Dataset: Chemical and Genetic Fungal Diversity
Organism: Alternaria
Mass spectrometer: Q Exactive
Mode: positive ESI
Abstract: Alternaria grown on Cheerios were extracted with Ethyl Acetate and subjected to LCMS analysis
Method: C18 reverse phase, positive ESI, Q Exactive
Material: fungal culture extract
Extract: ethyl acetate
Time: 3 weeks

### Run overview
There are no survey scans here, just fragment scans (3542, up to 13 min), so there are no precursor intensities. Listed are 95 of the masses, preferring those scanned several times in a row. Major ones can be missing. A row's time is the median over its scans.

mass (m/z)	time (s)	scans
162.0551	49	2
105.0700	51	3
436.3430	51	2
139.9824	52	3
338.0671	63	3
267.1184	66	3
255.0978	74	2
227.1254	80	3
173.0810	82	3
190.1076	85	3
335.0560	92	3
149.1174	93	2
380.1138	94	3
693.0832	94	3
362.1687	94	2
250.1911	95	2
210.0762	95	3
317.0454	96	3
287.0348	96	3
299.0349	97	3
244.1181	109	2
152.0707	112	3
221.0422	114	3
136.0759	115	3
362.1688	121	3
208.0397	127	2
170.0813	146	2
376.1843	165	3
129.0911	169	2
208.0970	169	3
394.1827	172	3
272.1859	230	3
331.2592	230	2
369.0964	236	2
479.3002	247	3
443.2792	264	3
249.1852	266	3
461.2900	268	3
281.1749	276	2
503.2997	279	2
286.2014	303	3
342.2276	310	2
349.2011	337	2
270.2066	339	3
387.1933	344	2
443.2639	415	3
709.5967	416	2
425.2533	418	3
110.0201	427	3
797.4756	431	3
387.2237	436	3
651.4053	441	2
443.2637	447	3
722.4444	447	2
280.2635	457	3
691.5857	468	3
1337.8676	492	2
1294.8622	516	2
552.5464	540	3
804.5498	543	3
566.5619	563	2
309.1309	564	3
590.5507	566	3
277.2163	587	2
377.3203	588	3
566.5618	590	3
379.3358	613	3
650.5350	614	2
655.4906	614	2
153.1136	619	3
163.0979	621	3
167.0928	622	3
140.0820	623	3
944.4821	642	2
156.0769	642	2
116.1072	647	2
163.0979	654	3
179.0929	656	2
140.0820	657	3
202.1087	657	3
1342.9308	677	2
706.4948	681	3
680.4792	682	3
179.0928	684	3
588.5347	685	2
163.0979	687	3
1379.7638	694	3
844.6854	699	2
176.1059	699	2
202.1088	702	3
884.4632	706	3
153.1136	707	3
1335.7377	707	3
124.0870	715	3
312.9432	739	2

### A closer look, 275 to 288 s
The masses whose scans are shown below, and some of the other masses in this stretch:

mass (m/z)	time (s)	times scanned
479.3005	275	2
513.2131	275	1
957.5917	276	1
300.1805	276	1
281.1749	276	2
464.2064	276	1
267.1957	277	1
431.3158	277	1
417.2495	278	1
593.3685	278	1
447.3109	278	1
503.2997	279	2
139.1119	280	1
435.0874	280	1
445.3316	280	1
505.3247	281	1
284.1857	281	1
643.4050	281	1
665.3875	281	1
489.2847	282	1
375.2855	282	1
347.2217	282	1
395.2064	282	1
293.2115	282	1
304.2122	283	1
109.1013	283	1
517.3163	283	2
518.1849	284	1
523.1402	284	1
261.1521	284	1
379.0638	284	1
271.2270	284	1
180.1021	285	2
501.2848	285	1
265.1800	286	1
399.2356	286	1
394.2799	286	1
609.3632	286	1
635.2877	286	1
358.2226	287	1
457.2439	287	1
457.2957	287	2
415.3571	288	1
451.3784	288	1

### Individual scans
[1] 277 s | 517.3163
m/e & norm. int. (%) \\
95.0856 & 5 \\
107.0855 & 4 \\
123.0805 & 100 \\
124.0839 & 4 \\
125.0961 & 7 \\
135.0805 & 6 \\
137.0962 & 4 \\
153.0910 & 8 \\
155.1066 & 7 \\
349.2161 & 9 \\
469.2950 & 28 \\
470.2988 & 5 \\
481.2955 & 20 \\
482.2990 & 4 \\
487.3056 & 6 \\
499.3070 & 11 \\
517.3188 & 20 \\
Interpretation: Ion formula C30H45O7+; adduct and structure open. Estimated probability 0.98.
Peaks: 517.3188 precursor | 499.3070 C30H43O6+ (H2O lost) | 487.3056 C29H43O6+ (CH2O lost) | 481.2955 C30H41O5+ (2 H2O lost) | 469.2950 C29H41O5+ (CH4O2 lost) | 155.1066 C9H15O2+ | 153.0910 C9H13O2+ | 137.0962 C9H13O+ | 135.0805 C9H11O+ | 125.0961 C8H13O+ | 123.0805 C8H11O+ | 107.0855 C8H11+ | 95.0856 C7H11+

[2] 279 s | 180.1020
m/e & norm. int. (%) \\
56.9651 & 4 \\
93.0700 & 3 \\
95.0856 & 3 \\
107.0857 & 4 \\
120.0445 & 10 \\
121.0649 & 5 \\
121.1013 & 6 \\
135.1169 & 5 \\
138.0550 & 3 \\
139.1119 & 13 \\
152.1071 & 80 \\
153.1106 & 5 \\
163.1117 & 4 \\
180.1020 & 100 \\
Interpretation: Ion C10H14NO2+, likely [M+H]+ of C10H13NO2; structure open. Estimated probability 0.92.
Peaks: 180.1020 precursor | 152.1071 C9H14NO+ (CO lost) | 138.0550 C7H8NO2+ (C3H6 lost) | 121.0649 C8H9O+ (C2H5NO lost) | 120.0445 C7H6NO+ (C3H8O lost) | 107.0857 C8H11+ (C2H3NO2 lost) | 95.0856 C7H11+ (C3H3NO2 lost) | 93.0700 C7H9+ (C3H5NO2 lost)
Chance of each structure for C10H13NO2 [M+H]+: 0.48 fusaric acid, CCCCc1ccc(C(=O)O)nc1 | 0.52 something else

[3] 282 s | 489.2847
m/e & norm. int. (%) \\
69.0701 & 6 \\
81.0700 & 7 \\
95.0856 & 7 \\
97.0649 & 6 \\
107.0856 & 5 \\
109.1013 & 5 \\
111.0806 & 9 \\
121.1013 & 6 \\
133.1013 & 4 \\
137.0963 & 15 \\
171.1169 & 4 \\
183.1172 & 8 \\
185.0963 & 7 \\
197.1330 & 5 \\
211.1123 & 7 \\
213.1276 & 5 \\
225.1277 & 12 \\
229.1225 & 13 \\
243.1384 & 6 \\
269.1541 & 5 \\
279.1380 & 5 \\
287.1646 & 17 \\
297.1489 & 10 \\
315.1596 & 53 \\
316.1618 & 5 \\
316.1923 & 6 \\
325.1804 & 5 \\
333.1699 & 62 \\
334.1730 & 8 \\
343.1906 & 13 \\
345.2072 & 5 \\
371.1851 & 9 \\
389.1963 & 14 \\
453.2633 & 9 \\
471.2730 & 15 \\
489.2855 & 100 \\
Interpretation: Ion formula C28H41O7+; adduct and structure open. Estimated probability 0.99.
Peaks: 489.2855 precursor | 471.2730 C28H39O6+ (H2O lost) | 453.2633 C28H37O5+ (2 H2O lost) | 389.1963 C22H29O6+ | 371.1851 C22H27O5+ | 345.2072 C21H29O4+ | 343.1906 C21H27O4+ | 333.1699 C19H25O5+ | 325.1804 C21H25O3+ | 315.1596 C19H23O4+ | 297.1489 C19H21O3+ | 287.1646 C18H23O3+ | 269.1541 C18H21O2+ | 243.1384 C16H19O2+ | 229.1225 C15H17O2+ | 225.1277 C16H17O+ | 213.1276 C15H17O+ | 211.1123 C15H15O+ | 197.1330 C15H17+ | 185.0963 C13H13O+ | 183.1172 C14H15+ | 171.1169 C13H15+ | 137.0963 C9H13O+ | 133.1013 C10H13+ | 111.0806 C7H11O+ | 109.1013 C8H13+ | 107.0856 C8H11+ | 97.0649 C6H9O+ | 95.0856 C7H11+ | 81.0700 C6H9+ | 69.0701 C5H9+

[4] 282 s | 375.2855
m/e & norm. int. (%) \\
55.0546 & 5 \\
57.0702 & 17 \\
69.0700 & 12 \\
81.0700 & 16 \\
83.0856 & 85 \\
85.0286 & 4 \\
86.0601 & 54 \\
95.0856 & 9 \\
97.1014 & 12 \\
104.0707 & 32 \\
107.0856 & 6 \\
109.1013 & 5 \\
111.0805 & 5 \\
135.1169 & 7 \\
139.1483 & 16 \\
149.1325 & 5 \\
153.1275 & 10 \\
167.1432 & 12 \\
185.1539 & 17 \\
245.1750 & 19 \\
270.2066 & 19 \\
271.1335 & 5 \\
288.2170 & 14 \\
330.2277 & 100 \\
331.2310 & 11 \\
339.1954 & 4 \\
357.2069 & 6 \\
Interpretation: Best ion formula, uncertain: C19H39N2O5+. Estimated probability 0.63.
Peaks: 330.2277 C17H32NO5+ (C2H7N lost) | 288.2170 C15H30NO4+ (C4H9NO lost) | 270.2066 C15H28NO3+ | 245.1750 C13H25O4+ | 185.1539 C11H21O2+ | 167.1432 C11H19O+ | 153.1275 C10H17O+ | 149.1325 C11H17+ | 139.1483 C10H19+ | 135.1169 C10H15+ | 111.0805 C7H11O+ | 109.1013 C8H13+ | 107.0856 C8H11+ | 104.0707 C4H10NO2+ | 97.1014 C7H13+ | 95.0856 C7H11+ | 86.0601 C4H8NO+ | 85.0286 C4H5O2+ | 83.0856 C6H11+ | 81.0700 C6H9+ | 69.0700 C5H9+ | 57.0702 C4H9+ | 55.0546 C4H7+

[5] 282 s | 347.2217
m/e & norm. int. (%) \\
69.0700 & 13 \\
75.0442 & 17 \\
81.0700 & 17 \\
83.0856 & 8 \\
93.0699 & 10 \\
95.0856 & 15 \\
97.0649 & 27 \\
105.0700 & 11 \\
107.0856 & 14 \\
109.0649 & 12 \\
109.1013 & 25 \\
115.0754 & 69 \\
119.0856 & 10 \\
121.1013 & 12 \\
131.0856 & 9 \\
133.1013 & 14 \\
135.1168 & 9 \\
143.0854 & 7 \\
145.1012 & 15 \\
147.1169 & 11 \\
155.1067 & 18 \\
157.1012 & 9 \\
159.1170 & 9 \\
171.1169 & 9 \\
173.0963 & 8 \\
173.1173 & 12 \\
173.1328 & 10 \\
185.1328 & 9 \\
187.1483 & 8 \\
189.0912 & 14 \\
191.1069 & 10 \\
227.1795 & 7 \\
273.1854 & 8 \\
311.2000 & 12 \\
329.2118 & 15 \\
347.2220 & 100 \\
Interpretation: Ion formula C21H31O4+; adduct and structure open. Estimated probability 1.00.
Peaks: 347.2220 precursor | 329.2118 C21H29O3+ (H2O lost) | 311.2000 C21H27O2+ (2 H2O lost) | 273.1854 C18H25O2+ (C3H6O2 lost) | 227.1795 C17H23+ | 191.1069 C12H15O2+ | 189.0912 C12H13O2+ | 187.1483 C14H19+ | 185.1328 C14H17+ | 173.1328 C13H17+ | 173.1173 C9H17O3+ | 173.0963 C12H13O+ | 171.1169 C13H15+ | 159.1170 C12H15+ | 157.1012 C12H13+ | 155.1067 C9H15O2+ | 147.1169 C11H15+ | 145.1012 C11H13+ | 143.0854 C11H11+ | 135.1168 C10H15+ | 133.1013 C10H13+ | 131.0856 C10H11+ | 119.0856 C9H11+ | 115.0754 C6H11O2+ | 109.1013 C8H13+ | 109.0649 C7H9O+ | 107.0856 C8H11+ | 105.0700 C8H9+ | 97.0649 C6H9O+ | 95.0856 C7H11+ | 93.0699 C7H9+ | 83.0856 C6H11+ | 81.0700 C6H9+ | 75.0442 C3H7O2+ | 69.0700 C5H9+

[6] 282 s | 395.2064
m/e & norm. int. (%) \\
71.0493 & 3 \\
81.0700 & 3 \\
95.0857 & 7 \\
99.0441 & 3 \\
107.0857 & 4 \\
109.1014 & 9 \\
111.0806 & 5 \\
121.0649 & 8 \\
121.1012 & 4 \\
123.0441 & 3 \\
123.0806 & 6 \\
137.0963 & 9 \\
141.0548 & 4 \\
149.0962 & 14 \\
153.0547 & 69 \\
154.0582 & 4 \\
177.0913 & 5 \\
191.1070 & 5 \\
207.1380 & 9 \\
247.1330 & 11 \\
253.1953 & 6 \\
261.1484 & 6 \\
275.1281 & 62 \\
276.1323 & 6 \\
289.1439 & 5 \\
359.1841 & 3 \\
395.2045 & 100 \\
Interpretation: Ion C21H31O7+, likely [M+H]+ of C21H30O7; structure open. Estimated probability 0.93.
Peaks: 395.2045 precursor | 289.1439 C17H21O4+ | 275.1281 C16H19O4+ | 261.1484 C16H21O3+ | 253.1953 C19H25+ | 247.1330 C15H19O3+ | 207.1380 C13H19O2+ | 191.1070 C12H15O2+ | 177.0913 C11H13O2+ | 153.0547 C8H9O3+ | 149.0962 C10H13O+ | 141.0548 C7H9O3+ | 137.0963 C9H13O+ | 123.0806 C8H11O+ | 123.0441 C7H7O2+ | 121.0649 C8H9O+ | 111.0806 C7H11O+ | 109.1014 C8H13+ | 107.0857 C8H11+ | 99.0441 C5H7O2+ | 95.0857 C7H11+ | 81.0700 C6H9+ | 71.0493 C4H7O+
Chance of each structure for C21H30O7 [M+H]+: 0.38 Emerone C, Cc1oc(=O)c2c(c1C)OC1(C)C(C2)C(C)C(C)(O)OC1C(O)C(=O)C(C)C | 0.62 something else

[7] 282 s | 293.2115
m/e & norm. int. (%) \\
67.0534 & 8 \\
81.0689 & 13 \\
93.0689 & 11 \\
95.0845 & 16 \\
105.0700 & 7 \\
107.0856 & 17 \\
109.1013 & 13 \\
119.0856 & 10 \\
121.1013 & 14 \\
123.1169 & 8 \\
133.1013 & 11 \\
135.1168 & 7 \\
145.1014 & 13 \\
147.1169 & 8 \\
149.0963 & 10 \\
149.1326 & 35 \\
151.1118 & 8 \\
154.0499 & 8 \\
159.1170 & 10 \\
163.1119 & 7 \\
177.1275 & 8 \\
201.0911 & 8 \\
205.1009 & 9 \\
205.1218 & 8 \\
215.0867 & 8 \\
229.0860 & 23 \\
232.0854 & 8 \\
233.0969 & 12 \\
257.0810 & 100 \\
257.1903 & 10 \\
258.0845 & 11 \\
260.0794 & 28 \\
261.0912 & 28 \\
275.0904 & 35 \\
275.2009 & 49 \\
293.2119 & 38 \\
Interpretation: Ion formula C18H29O3+; adduct and structure open. A better scan would help confirm this.

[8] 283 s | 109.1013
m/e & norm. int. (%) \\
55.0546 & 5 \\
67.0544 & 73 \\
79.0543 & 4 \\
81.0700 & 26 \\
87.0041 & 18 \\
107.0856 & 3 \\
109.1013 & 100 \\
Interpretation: Ion formula C8H13+; adduct and structure open. Estimated probability 1.00.
Peaks: 109.1013 precursor | 81.0700 C6H9+ (C2H4 lost) | 79.0543 C6H7+ (C2H6 lost) | 67.0544 C5H7+ (C3H6 lost) | 55.0546 C4H7+ (C4H6 lost)

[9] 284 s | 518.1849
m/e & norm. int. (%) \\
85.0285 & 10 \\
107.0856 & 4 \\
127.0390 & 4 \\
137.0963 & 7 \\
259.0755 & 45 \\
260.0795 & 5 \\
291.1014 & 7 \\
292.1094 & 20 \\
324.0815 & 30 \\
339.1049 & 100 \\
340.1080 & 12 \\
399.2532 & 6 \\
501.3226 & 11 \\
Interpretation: Fragments with one fitting formula: 137.0963 C9H13O+, 85.0285 C4H5O2+.

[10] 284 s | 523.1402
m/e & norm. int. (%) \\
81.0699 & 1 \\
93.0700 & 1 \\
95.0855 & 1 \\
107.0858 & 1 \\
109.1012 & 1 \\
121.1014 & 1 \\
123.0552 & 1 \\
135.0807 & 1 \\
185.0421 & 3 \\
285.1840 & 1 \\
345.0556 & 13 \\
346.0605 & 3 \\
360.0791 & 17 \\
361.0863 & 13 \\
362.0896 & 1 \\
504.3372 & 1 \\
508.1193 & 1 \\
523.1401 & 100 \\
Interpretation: Precursor loses C6H10O5 to 361.0863. Fragments with one fitting formula: 135.0807 C9H11O+, 109.1012 C8H13+, 95.0855 C7H11+, 81.0699 C6H9+.

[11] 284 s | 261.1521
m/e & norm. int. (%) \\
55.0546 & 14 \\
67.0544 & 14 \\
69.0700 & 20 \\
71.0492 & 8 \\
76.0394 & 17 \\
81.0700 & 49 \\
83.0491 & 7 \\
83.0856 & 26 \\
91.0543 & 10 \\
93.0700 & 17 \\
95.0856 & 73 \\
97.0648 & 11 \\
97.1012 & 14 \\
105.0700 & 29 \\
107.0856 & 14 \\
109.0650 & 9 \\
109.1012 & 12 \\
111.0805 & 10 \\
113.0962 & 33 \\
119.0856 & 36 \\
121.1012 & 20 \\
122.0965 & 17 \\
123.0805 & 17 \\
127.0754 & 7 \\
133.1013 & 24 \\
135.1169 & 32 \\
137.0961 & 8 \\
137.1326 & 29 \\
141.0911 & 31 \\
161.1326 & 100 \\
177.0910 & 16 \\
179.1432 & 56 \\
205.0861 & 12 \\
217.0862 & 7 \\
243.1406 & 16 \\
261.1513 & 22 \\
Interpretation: Formula only (level 4): ion C13H25O3S+; adduct uncertain.
Peaks: 261.1513 precursor | 243.1406 C13H23O2S+ (H2O lost) | 179.1432 C12H19O+ | 161.1326 C12H17+ | 141.0911 C8H13O2+ | 137.1326 C10H17+ | 137.0961 C9H13O+ | 135.1169 C10H15+ | 133.1013 C10H13+ | 127.0754 C7H11O2+ | 123.0805 C8H11O+ | 119.0856 C9H11+ | 113.0962 C7H13O+ | 111.0805 C7H11O+ | 109.1012 C8H13+ | 109.0650 C7H9O+ | 107.0856 C8H11+ | 105.0700 C8H9+ | 97.1012 C7H13+ | 97.0648 C6H9O+ | 95.0856 C7H11+ | 93.0700 C7H9+ | 91.0543 C7H7+ | 83.0856 C6H11+ | 83.0491 C5H7O+ | 81.0700 C6H9+ | 71.0492 C4H7O+ | 69.0700 C5H9+ | 67.0544 C5H7+ | 55.0546 C4H7+

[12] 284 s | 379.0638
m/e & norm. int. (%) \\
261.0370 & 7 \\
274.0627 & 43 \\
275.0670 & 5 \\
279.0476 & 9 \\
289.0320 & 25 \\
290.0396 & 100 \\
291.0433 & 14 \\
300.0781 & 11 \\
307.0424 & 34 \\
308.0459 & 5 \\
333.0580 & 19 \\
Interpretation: Ion C21H15O5S+, likely [M+H]+ of C21H14O5S; structure open. Estimated probability 0.78.
Peaks: 333.0580 C20H13O3S+ (CH2O2 lost) | 307.0424 C18H11O3S+ (C3H4O2 lost) | 300.0781 C20H12O3+• | 290.0396 C18H10O2S+• | 279.0476 C17H11O2S+ | 274.0627 C18H10O3+• | 261.0370 C17H9OS+

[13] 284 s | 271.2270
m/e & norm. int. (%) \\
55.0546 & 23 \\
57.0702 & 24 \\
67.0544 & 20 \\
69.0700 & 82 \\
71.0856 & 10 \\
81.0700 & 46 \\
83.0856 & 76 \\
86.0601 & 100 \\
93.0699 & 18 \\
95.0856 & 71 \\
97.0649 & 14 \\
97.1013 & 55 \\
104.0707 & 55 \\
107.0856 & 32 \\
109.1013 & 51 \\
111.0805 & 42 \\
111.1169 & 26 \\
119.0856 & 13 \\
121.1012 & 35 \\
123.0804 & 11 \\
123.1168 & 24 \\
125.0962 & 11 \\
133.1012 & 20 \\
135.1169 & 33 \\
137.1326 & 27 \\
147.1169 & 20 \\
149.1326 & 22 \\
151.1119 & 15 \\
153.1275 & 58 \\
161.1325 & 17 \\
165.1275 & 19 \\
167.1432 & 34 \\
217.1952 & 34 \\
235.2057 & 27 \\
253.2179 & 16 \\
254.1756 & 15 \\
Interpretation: Ion formula C16H31O3+; adduct and structure open. Estimated probability 1.00.
Peaks: 235.2057 C16H27O+ (2 H2O lost) | 217.1952 C16H25+ (3 H2O lost) | 167.1432 C11H19O+ | 153.1275 C10H17O+ | 149.1326 C11H17+ | 147.1169 C11H15+ | 137.1326 C10H17+ | 135.1169 C10H15+ | 133.1012 C10H13+ | 125.0962 C8H13O+ | 123.0804 C8H11O+ | 119.0856 C9H11+ | 111.1169 C8H15+ | 111.0805 C7H11O+ | 109.1013 C8H13+ | 107.0856 C8H11+ | 97.1013 C7H13+ | 97.0649 C6H9O+ | 95.0856 C7H11+ | 93.0699 C7H9+ | 83.0856 C6H11+ | 81.0700 C6H9+ | 71.0856 C5H11+ | 69.0700 C5H9+ | 67.0544 C5H7+ | 57.0702 C4H9+ | 55.0546 C4H7+

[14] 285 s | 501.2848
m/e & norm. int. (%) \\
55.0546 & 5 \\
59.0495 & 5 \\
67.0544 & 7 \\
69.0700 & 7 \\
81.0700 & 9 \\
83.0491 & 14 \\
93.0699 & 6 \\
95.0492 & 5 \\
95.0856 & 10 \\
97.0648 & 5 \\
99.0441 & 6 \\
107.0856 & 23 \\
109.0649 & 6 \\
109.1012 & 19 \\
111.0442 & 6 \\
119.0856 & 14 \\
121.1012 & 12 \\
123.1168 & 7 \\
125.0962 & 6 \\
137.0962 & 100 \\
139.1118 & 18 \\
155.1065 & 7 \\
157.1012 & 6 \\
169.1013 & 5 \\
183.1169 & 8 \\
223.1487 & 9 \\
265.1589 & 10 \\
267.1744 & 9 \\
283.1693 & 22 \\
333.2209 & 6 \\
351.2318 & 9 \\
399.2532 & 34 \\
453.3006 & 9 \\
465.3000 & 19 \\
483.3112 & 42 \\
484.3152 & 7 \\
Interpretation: Best ion formula, uncertain: C29H41O7+. Estimated probability 0.86.
Peaks: 399.2532 C25H35O4+ | 351.2318 C24H31O2+ | 333.2209 C24H29O+ | 283.1693 C19H23O2+ | 267.1744 C19H23O+ | 265.1589 C19H21O+ | 223.1487 C17H19+ | 183.1169 C14H15+ | 169.1013 C13H13+ | 157.1012 C12H13+ | 155.1065 C9H15O2+ | 139.1118 C9H15O+ | 137.0962 C9H13O+ | 125.0962 C8H13O+ | 119.0856 C9H11+ | 111.0442 C6H7O2+ | 109.1012 C8H13+ | 109.0649 C7H9O+ | 107.0856 C8H11+ | 99.0441 C5H7O2+ | 97.0648 C6H9O+ | 95.0856 C7H11+ | 95.0492 C6H7O+ | 93.0699 C7H9+ | 83.0491 C5H7O+ | 81.0700 C6H9+ | 69.0700 C5H9+ | 67.0544 C5H7+ | 59.0495 C3H7O+ | 55.0546 C4H7+

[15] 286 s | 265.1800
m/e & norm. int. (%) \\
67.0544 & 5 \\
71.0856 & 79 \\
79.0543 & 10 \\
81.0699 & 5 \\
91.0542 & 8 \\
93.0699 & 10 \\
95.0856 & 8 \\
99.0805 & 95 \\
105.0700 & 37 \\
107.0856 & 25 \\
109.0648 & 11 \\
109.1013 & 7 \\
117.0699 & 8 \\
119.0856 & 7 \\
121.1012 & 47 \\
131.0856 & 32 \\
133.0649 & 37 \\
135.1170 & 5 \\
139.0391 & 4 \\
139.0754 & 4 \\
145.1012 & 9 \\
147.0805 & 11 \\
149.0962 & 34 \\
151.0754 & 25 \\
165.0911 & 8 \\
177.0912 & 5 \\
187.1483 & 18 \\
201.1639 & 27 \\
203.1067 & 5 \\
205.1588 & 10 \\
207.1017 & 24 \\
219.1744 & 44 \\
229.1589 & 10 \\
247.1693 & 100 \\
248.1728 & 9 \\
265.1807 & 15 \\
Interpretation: Ion formula C16H25O3+; adduct and structure open. Estimated probability 1.00.
Peaks: 265.1807 precursor | 247.1693 C16H23O2+ (H2O lost) | 229.1589 C16H21O+ (2 H2O lost) | 219.1744 C15H23O+ (CH2O2 lost) | 207.1017 C12H15O3+ (C4H10 lost) | 205.1588 C14H21O+ (C2H4O2 lost) | 203.1067 C13H15O2+ | 201.1639 C15H21+ (CH2O2 + H2O lost) | 187.1483 C14H19+ (C2H6O3 lost) | 177.0912 C11H13O2+ (C5H12O lost) | 165.0911 C10H13O2+ | 151.0754 C9H11O2+ | 149.0962 C10H13O+ | 147.0805 C10H11O+ | 145.1012 C11H13+ | 139.0754 C8H11O2+ | 139.0391 C7H7O3+ | 135.1170 C10H15+ | 133.0649 C9H9O+ | 131.0856 C10H11+ | 119.0856 C9H11+ | 117.0699 C9H9+ | 109.1013 C8H13+ | 109.0648 C7H9O+ | 107.0856 C8H11+ | 105.0700 C8H9+ | 99.0805 C6H11O+ | 95.0856 C7H11+ | 93.0699 C7H9+ | 91.0542 C7H7+ | 81.0699 C6H9+ | 79.0543 C6H7+ | 71.0856 C5H11+ | 67.0544 C5H7+

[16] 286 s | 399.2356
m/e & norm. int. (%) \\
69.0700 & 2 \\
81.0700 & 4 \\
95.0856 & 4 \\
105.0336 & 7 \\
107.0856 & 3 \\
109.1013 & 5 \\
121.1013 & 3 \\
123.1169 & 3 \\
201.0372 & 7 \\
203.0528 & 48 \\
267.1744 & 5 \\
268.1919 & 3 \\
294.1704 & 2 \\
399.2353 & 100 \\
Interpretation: Best ion formula, uncertain: C19H36NaO7+. Estimated probability 0.61.
Peaks: 399.2353 precursor | 203.0528 C6H12NaO6+ | 201.0372 C6H10NaO6+ | 109.1013 C8H13+ | 107.0856 C8H11+ | 105.0336 C7H5O+ | 95.0856 C7H11+ | 81.0700 C6H9+ | 69.0700 C5H9+

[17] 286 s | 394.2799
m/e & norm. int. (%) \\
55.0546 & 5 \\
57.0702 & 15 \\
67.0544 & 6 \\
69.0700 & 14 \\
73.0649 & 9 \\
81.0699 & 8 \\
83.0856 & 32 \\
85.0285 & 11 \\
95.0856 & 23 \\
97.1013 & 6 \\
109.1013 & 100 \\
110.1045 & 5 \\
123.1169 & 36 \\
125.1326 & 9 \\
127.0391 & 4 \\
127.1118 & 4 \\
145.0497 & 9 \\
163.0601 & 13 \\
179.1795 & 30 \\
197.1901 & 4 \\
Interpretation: Ion C19H40NO7+, likely [M+NH4]+ of C19H36O7; structure open. Estimated probability 0.78.
Peaks: 197.1901 C13H25O+ | 179.1795 C13H23+ | 163.0601 C6H11O5+ | 145.0497 C6H9O4+ | 127.1118 C8H15O+ | 127.0391 C6H7O3+ | 125.1326 C9H17+ | 109.1013 C8H13+ | 97.1013 C7H13+ | 95.0856 C7H11+ | 85.0285 C4H5O2+ | 83.0856 C6H11+ | 81.0699 C6H9+ | 73.0649 C4H9O+ | 69.0700 C5H9+ | 67.0544 C5H7+ | 57.0702 C4H9+ | 55.0546 C4H7+

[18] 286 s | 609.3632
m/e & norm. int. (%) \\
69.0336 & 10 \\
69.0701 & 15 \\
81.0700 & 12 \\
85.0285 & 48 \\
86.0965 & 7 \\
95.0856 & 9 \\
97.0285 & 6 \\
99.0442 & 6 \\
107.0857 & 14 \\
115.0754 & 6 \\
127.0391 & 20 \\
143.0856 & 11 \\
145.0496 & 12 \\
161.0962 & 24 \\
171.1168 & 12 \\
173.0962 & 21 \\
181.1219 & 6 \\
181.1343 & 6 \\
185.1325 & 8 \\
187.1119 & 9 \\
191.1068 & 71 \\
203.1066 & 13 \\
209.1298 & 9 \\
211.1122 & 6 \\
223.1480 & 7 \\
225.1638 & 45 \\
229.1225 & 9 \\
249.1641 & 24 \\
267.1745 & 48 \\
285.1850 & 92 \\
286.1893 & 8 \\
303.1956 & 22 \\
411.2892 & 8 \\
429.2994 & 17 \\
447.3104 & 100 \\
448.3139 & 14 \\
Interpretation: Ion C33H53O10+, likely [M+H]+ of C33H52O10; structure open. Estimated probability 0.93.
Peaks: 447.3104 C27H43O5+ | 429.2994 C27H41O4+ | 411.2892 C27H39O3+ | 303.1956 C19H27O3+ | 285.1850 C19H25O2+ | 267.1745 C19H23O+ | 249.1641 C19H21+ | 229.1225 C15H17O2+ | 225.1638 C17H21+ | 223.1480 C17H19+ | 211.1122 C15H15O+ | 203.1066 C13H15O2+ | 191.1068 C12H15O2+ | 187.1119 C13H15O+ | 185.1325 C14H17+ | 181.1219 C11H17O2+ | 173.0962 C12H13O+ | 171.1168 C13H15+ | 161.0962 C11H13O+ | 145.0496 C6H9O4+ | 143.0856 C11H11+ | 127.0391 C6H7O3+ | 115.0754 C6H11O2+ | 107.0857 C8H11+ | 99.0442 C5H7O2+ | 97.0285 C5H5O2+ | 95.0856 C7H11+ | 85.0285 C4H5O2+ | 81.0700 C6H9+ | 69.0701 C5H9+ | 69.0336 C4H5O+

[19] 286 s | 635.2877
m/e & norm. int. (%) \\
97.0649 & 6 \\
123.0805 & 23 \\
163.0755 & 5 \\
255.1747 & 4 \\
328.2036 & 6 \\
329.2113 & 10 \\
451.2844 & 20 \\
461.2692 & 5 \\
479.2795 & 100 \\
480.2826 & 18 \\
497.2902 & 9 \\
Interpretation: Fragments with one fitting formula: 123.0805 C8H11O+, 97.0649 C6H9O+.

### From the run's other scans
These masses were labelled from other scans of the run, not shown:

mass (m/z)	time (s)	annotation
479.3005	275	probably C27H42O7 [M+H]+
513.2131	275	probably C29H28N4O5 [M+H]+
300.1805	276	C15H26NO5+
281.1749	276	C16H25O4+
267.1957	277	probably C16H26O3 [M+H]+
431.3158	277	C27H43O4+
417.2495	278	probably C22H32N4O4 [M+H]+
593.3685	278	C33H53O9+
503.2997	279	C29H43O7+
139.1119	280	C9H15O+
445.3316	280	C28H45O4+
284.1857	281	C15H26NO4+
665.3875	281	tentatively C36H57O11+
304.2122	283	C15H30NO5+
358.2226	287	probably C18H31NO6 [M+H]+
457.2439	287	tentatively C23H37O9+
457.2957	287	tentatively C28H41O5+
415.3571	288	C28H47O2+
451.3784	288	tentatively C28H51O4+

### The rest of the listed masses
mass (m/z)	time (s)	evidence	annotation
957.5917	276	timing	probably [2M+H]+ of the molecule that gives 479.3005 (C27H42O7)
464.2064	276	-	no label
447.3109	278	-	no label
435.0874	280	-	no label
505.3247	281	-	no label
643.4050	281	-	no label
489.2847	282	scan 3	C28H41O7+
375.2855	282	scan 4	tentatively C19H39N2O5+
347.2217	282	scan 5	C21H31O4+
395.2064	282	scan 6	probably C21H30O7 [M+H]+
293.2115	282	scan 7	probably C18H29O3+
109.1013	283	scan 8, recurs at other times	C8H13+ (perhaps background, or a peak's tail)
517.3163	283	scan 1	C30H45O7+
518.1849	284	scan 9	no label
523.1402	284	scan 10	no label
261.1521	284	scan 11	C13H25O3S+
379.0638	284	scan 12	probably C21H14O5S [M+H]+
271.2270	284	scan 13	C16H31O3+
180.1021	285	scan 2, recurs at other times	probably C10H13NO2 [M+H]+ (perhaps background, or a peak's tail)
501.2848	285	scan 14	tentatively C29H41O7+
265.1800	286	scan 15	C16H25O3+
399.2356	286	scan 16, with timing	probably [M+Na]+ of the molecule that gives 394.2799 (C19H36O7)
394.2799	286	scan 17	probably C19H36O7 [M+NH4]+
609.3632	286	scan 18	probably C33H52O10 [M+H]+
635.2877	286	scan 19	no label

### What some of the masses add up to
- At 275 s, 2 masses probably come from one molecule, C27H42O7: 479.3005 [M+H]+ and 957.5917 [2M+H]+.
- At 286 s, 2 masses probably come from one molecule, C19H36O7: 394.2799 [M+NH4]+ and 399.2356 [M+Na]+.